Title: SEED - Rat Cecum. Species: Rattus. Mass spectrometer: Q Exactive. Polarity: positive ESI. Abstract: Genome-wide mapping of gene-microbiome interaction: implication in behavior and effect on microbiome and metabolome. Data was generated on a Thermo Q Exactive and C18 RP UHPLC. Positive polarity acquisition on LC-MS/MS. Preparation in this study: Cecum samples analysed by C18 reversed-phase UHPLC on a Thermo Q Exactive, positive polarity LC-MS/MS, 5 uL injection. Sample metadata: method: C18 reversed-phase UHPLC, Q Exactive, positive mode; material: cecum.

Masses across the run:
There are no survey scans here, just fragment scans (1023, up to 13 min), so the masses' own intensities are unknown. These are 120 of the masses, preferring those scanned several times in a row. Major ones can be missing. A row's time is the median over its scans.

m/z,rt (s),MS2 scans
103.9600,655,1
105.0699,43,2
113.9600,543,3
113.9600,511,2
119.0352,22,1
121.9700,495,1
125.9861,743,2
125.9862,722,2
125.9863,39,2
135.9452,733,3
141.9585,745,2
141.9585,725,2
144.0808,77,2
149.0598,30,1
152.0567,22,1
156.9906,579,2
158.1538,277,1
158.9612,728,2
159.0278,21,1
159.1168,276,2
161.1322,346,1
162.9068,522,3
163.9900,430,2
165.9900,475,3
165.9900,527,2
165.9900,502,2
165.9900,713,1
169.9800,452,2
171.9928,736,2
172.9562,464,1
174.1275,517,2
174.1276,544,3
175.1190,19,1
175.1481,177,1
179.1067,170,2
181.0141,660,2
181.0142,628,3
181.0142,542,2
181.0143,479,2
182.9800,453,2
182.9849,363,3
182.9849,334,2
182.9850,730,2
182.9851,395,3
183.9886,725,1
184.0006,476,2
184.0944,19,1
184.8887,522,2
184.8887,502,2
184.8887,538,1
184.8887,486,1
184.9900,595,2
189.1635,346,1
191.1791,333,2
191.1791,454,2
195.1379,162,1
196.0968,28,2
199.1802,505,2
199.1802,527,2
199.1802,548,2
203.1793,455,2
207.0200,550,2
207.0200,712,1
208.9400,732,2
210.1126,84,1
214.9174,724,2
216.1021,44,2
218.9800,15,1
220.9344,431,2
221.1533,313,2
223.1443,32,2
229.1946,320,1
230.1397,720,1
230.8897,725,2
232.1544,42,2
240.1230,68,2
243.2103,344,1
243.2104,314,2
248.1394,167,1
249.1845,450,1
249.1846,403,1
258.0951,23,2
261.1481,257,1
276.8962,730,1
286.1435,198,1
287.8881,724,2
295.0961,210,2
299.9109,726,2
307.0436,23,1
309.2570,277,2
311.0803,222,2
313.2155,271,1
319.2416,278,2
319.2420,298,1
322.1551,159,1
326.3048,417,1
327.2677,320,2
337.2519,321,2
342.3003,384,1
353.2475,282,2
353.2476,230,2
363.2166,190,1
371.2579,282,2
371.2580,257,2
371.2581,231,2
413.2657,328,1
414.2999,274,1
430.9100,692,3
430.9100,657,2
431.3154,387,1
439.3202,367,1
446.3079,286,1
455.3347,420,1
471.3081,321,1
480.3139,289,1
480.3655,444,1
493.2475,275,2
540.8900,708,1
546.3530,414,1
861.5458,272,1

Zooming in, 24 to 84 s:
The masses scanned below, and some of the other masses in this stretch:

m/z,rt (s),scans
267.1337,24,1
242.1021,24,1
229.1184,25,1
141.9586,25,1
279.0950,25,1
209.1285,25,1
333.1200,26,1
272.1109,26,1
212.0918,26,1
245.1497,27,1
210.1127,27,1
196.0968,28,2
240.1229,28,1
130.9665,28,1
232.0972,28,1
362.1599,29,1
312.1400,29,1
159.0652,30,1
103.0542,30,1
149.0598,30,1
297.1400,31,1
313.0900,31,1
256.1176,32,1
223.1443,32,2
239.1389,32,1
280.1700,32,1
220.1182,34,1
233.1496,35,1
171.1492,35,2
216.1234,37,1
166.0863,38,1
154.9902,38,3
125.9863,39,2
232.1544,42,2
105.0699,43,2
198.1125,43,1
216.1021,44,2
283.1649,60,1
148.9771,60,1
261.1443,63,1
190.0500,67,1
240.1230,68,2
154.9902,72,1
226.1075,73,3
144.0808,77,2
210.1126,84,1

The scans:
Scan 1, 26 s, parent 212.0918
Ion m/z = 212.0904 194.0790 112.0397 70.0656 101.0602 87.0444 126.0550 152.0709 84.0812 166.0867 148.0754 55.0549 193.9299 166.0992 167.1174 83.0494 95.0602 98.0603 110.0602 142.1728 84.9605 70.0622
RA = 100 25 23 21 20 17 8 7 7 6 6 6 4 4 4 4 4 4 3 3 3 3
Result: Ion C10H14NO4+, likely [M+H]+ of C10H13NO4; structure open. (p = 0.82).
Assigned peaks: 55.0549: C4H7+ | 70.0656: C4H8N+ | 83.0494: C5H7O+ | 84.0812: C5H10N+ | 87.0444: C4H7O2+ | 98.0603: C5H8NO+ | 101.0602: C5H9O2+ | 110.0602: C6H8NO+ | 112.0397: C5H6NO2+ | 126.0550: C6H8NO2+ | 148.0754: C9H10NO+ | 152.0709: C8H10NO2+ | 166.0867: C9H12NO2+ | 212.0904: C10H14NO4+ (precursor)

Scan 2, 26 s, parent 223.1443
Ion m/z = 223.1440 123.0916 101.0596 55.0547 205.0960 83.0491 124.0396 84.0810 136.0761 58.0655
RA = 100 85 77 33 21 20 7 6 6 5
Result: Ion formula probably C12H19N2O2+. (p = 0.84).
Assigned peaks: 55.0547: C4H7+ | 58.0655: C3H8N+ | 83.0491: C5H7O+ | 84.0810: C5H10N+ | 101.0596: C5H9O2+ | 123.0916: C7H11N2+ | 124.0396: C6H6NO2+ | 136.0761: C8H10NO+ | 223.1440: C12H19N2O2+ (precursor)

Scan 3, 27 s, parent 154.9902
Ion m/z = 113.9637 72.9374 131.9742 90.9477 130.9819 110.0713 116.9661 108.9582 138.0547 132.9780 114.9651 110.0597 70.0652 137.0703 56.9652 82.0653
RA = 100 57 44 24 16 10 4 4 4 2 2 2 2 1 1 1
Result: Reads as inorganic or metal-containing ion. (p = 0.80)

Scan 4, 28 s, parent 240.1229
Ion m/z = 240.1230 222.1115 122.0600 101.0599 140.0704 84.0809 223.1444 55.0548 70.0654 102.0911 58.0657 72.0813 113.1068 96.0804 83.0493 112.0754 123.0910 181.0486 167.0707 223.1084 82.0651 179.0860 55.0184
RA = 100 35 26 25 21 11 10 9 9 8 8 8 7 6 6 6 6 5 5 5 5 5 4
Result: Composition C12H18NO4+; not identified further. A better scan would help confirm this. (p = 0.96).
Assigned peaks: 55.0184: C3H3O+ | 55.0548: C4H7+ | 58.0657: C3H8N+ | 70.0654: C4H8N+ | 72.0813: C4H10N+ | 82.0651: C5H8N+ | 83.0493: C5H7O+ | 84.0809: C5H10N+ | 96.0804: C6H10N+ | 101.0599: C5H9O2+ | 102.0911: C5H12NO+ | 112.0754: C6H10NO+ | 122.0600: C7H8NO+ | 140.0704: C7H10NO2+ | 167.0707: C9H11O3+ | 181.0486: C9H9O4+ | 222.1115: C12H16NO3+ | 240.1230: C12H18NO4+ (precursor)

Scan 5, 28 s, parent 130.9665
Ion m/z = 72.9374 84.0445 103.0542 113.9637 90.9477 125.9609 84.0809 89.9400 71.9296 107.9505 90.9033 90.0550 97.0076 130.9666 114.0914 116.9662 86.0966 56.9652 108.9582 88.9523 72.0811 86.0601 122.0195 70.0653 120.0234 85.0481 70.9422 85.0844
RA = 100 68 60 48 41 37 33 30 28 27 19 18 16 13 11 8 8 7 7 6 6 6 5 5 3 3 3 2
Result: Reads as inorganic or metal-containing ion. (p = 0.80)

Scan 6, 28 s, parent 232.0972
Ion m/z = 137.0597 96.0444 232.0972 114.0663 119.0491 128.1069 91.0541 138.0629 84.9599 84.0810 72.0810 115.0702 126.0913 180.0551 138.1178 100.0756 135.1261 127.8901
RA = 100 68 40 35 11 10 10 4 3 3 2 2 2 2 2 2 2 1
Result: Ion formula probably C13H14NO3+. (p = 0.58).
Assigned peaks: 91.0541: C7H7+ | 96.0444: C5H6NO+ | 119.0491: C8H7O+ | 137.0597: C8H9O2+ | 232.0972: C13H14NO3+ (precursor)
Possible structures for C13H14NO3 [M]+ (probability): Oc1ccc[n+](CCc2ccc(O)c(O)c2)c1 (in silico), p=18% | something else, p=82%

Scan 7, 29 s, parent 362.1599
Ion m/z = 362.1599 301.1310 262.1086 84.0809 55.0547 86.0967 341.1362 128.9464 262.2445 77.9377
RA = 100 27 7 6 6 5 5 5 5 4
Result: Low-mass fragments fit 86.0967 C5H12N+, 84.0809 C5H10N+, 55.0547 C4H7+. Possible markers: 86.0967 (leucine or isoleucine immonium), 84.0809 (lysine or pipecolate immonium).

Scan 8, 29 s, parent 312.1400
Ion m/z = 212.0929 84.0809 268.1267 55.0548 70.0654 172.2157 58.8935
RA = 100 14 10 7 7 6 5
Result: Low-mass fragments fit 84.0809 C5H10N+, 70.0654 C4H8N+, 55.0548 C4H7+.

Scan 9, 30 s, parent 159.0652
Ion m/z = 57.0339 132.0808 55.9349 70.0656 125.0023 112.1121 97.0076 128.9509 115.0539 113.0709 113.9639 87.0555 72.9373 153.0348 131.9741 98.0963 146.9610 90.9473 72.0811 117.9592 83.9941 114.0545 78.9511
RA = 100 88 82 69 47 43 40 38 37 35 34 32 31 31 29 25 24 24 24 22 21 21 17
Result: Reads as inorganic or metal-containing ion. A better scan would help confirm this. (p = 0.78)

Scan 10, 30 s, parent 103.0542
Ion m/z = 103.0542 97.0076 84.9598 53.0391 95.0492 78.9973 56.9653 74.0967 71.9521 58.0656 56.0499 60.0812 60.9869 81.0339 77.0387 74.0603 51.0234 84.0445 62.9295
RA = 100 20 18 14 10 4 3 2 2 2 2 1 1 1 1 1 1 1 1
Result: Composition C8H7+; not identified further. A better scan would help confirm this.

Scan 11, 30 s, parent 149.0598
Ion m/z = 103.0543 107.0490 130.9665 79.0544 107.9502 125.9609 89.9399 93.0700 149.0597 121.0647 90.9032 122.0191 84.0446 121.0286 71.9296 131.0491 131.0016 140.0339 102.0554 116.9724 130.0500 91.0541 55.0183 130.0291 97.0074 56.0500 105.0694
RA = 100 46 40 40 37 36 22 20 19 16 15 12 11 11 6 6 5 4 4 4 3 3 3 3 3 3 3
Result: Ion C9H9O2+, likely [M+H]+ of C9H8O2; structure open. (p = 0.87).
Assigned peaks: 79.0544: C6H7+ | 93.0700: C7H9+ | 103.0543: C8H7+ | 107.0490: C7H7O+ | 121.0286: C7H5O2+ | 121.0647: C8H9O+ | 131.0491: C9H7O+ | 149.0597: C9H9O2+ (precursor)

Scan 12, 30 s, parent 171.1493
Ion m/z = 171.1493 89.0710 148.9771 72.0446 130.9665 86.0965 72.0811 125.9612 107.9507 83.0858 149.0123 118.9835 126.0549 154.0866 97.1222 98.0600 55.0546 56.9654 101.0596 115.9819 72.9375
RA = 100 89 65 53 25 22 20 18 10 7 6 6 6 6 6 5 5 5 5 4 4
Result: Tentatively 3-Cyclohexyl-1,1-dimethylurea, CN(C)C(=O)NC1CCCCC1 (C9H18N2O, [M+H]+). (p = 0.57).
Assigned peaks: 55.0546: C4H7+ | 72.0446: C3H6NO+ | 72.0811: C4H10N+ | 83.0858: C6H11+ | 86.0965: C5H12N+ | 89.0710: C3H9N2O+ | 98.0600: C5H8NO+ | 171.1493: C9H19N2O+ (precursor)
Possible structures for C9H18N2O [M+H]+ (probability): 3-Cyclohexyl-1,1-dimethylurea, CN(C)C(=O)NC1CCCCC1, p=57% | something else, p=43%

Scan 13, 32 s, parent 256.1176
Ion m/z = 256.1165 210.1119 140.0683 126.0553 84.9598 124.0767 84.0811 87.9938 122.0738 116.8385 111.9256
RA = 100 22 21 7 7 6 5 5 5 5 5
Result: Ion formula probably C12H18NO5+.

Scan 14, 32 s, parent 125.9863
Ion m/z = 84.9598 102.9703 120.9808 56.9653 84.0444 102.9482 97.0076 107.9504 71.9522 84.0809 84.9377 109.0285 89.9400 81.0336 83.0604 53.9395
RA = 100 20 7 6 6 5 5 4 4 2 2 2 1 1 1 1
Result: Reads as calcium adduct ion (CaC3H4NO2+). (p = 0.65)

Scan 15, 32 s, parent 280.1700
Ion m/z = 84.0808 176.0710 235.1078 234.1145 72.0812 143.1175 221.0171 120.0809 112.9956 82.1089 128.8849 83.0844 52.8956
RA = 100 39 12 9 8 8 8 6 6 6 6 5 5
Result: Low-mass fragments fit 120.0809 C8H10N+, 84.0808 C5H10N+, 72.0812 C4H10N+. Possible markers: 84.0808 (lysine or pipecolate immonium).

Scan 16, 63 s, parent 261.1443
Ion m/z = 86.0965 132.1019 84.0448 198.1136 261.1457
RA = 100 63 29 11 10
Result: Tentatively gamma-Glutamylleucine, CC(C)CC(NC(=O)CCC(N)C(=O)O)C(=O)O or a related isomer (C11H20N2O5, [M+H]+). (p = 0.57). Class: Carboxylic acids and derivatives.
Assigned peaks: 84.0448: C4H6NO+ | 86.0965: C5H12N+ | 132.1019: C6H14NO2+ | 261.1457: C11H21N2O5+ (precursor)

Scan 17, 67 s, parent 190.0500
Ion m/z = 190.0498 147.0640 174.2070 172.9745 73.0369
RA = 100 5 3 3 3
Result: Ion formula probably C10H8NO3+.

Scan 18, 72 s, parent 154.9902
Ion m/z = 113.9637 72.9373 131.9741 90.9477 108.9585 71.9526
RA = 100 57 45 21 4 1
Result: Reads as inorganic or metal-containing ion. (p = 0.80)

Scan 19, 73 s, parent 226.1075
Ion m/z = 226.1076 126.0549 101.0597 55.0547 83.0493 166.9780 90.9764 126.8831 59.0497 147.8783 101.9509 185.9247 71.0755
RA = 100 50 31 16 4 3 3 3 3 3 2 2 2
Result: Ion formula probably C11H16NO4+. (p = 0.63).
Assigned peaks: 55.0547: C4H7+ | 59.0497: C3H7O+ | 83.0493: C5H7O+ | 101.0597: C5H9O2+ | 126.0549: C6H8NO2+ | 226.1076: C11H16NO4+ (precursor)
Possible structures for C11H15NO4 [M+H]+ (probability): 5-(3-hydroxy-2-methyl-4-oxo-1-pyridinyl)pentanoic acid, Cc1c(O)c(=O)ccn1CCCCC(=O)O, p=35% | something else, p=65%

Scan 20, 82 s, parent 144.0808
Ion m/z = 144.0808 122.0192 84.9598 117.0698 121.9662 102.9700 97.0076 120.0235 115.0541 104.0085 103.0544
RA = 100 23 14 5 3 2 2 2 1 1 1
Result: Reads as inorganic or metal-containing ion. A better scan would help confirm this. (p = 0.78)

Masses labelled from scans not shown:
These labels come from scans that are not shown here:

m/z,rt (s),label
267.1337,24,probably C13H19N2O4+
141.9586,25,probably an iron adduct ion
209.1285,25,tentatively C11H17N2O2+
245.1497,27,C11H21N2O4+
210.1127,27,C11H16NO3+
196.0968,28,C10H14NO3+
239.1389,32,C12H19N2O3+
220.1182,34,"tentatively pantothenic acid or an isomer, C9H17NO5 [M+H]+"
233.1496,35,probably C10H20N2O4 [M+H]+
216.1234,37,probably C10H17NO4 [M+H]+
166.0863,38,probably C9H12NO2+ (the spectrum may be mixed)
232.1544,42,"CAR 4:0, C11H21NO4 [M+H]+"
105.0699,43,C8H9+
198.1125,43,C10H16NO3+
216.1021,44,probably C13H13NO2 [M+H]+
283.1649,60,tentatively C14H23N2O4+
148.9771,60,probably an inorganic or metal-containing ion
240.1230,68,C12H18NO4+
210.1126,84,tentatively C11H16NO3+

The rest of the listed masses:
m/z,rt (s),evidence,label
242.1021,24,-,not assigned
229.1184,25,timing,probably [M+NH4]+ of the molecule that gives 212.0918 (C10H13NO4)
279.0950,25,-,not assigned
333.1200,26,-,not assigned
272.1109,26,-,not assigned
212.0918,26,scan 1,probably C10H13NO4 [M+H]+
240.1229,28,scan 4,probably C12H18NO4+
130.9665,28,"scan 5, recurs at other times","probably an inorganic or metal-containing ion (perhaps background, or a peak's tail)"
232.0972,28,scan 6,tentatively C13H14NO3+
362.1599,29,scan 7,not assigned
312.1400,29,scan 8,not assigned
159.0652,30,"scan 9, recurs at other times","probably an inorganic or metal-containing ion (perhaps background, or a peak's tail)"
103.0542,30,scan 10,probably C8H7+
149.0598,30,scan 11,probably C9H8O2 [M+H]+
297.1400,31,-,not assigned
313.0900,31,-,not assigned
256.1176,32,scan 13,tentatively C12H18NO5+
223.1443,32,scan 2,tentatively C12H19N2O2+
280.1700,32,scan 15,not assigned
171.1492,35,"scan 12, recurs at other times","tentatively 3-Cyclohexyl-1,1-dimethylurea, C9H18N2O [M+H]+ (perhaps background, or a peak's tail)"
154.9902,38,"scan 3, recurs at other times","probably an inorganic or metal-containing ion (perhaps background, or a peak's tail)"
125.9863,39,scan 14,probably a calcium adduct ion
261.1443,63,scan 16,"tentatively gamma-Glutamylleucine or an isomer, C11H20N2O5 [M+H]+"
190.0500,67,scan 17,tentatively C10H8NO3+
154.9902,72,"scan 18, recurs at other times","probably an inorganic or metal-containing ion (perhaps background, or a peak's tail)"
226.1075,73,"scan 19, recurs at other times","tentatively C11H16NO4+ (perhaps background, or a peak's tail)"
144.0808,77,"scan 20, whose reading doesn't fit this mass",not assigned

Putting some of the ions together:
- At 26 s, 2 masses probably come from one molecule, C10H13NO4: 212.0918 [M+H]+ and 229.1184 [M+NH4]+.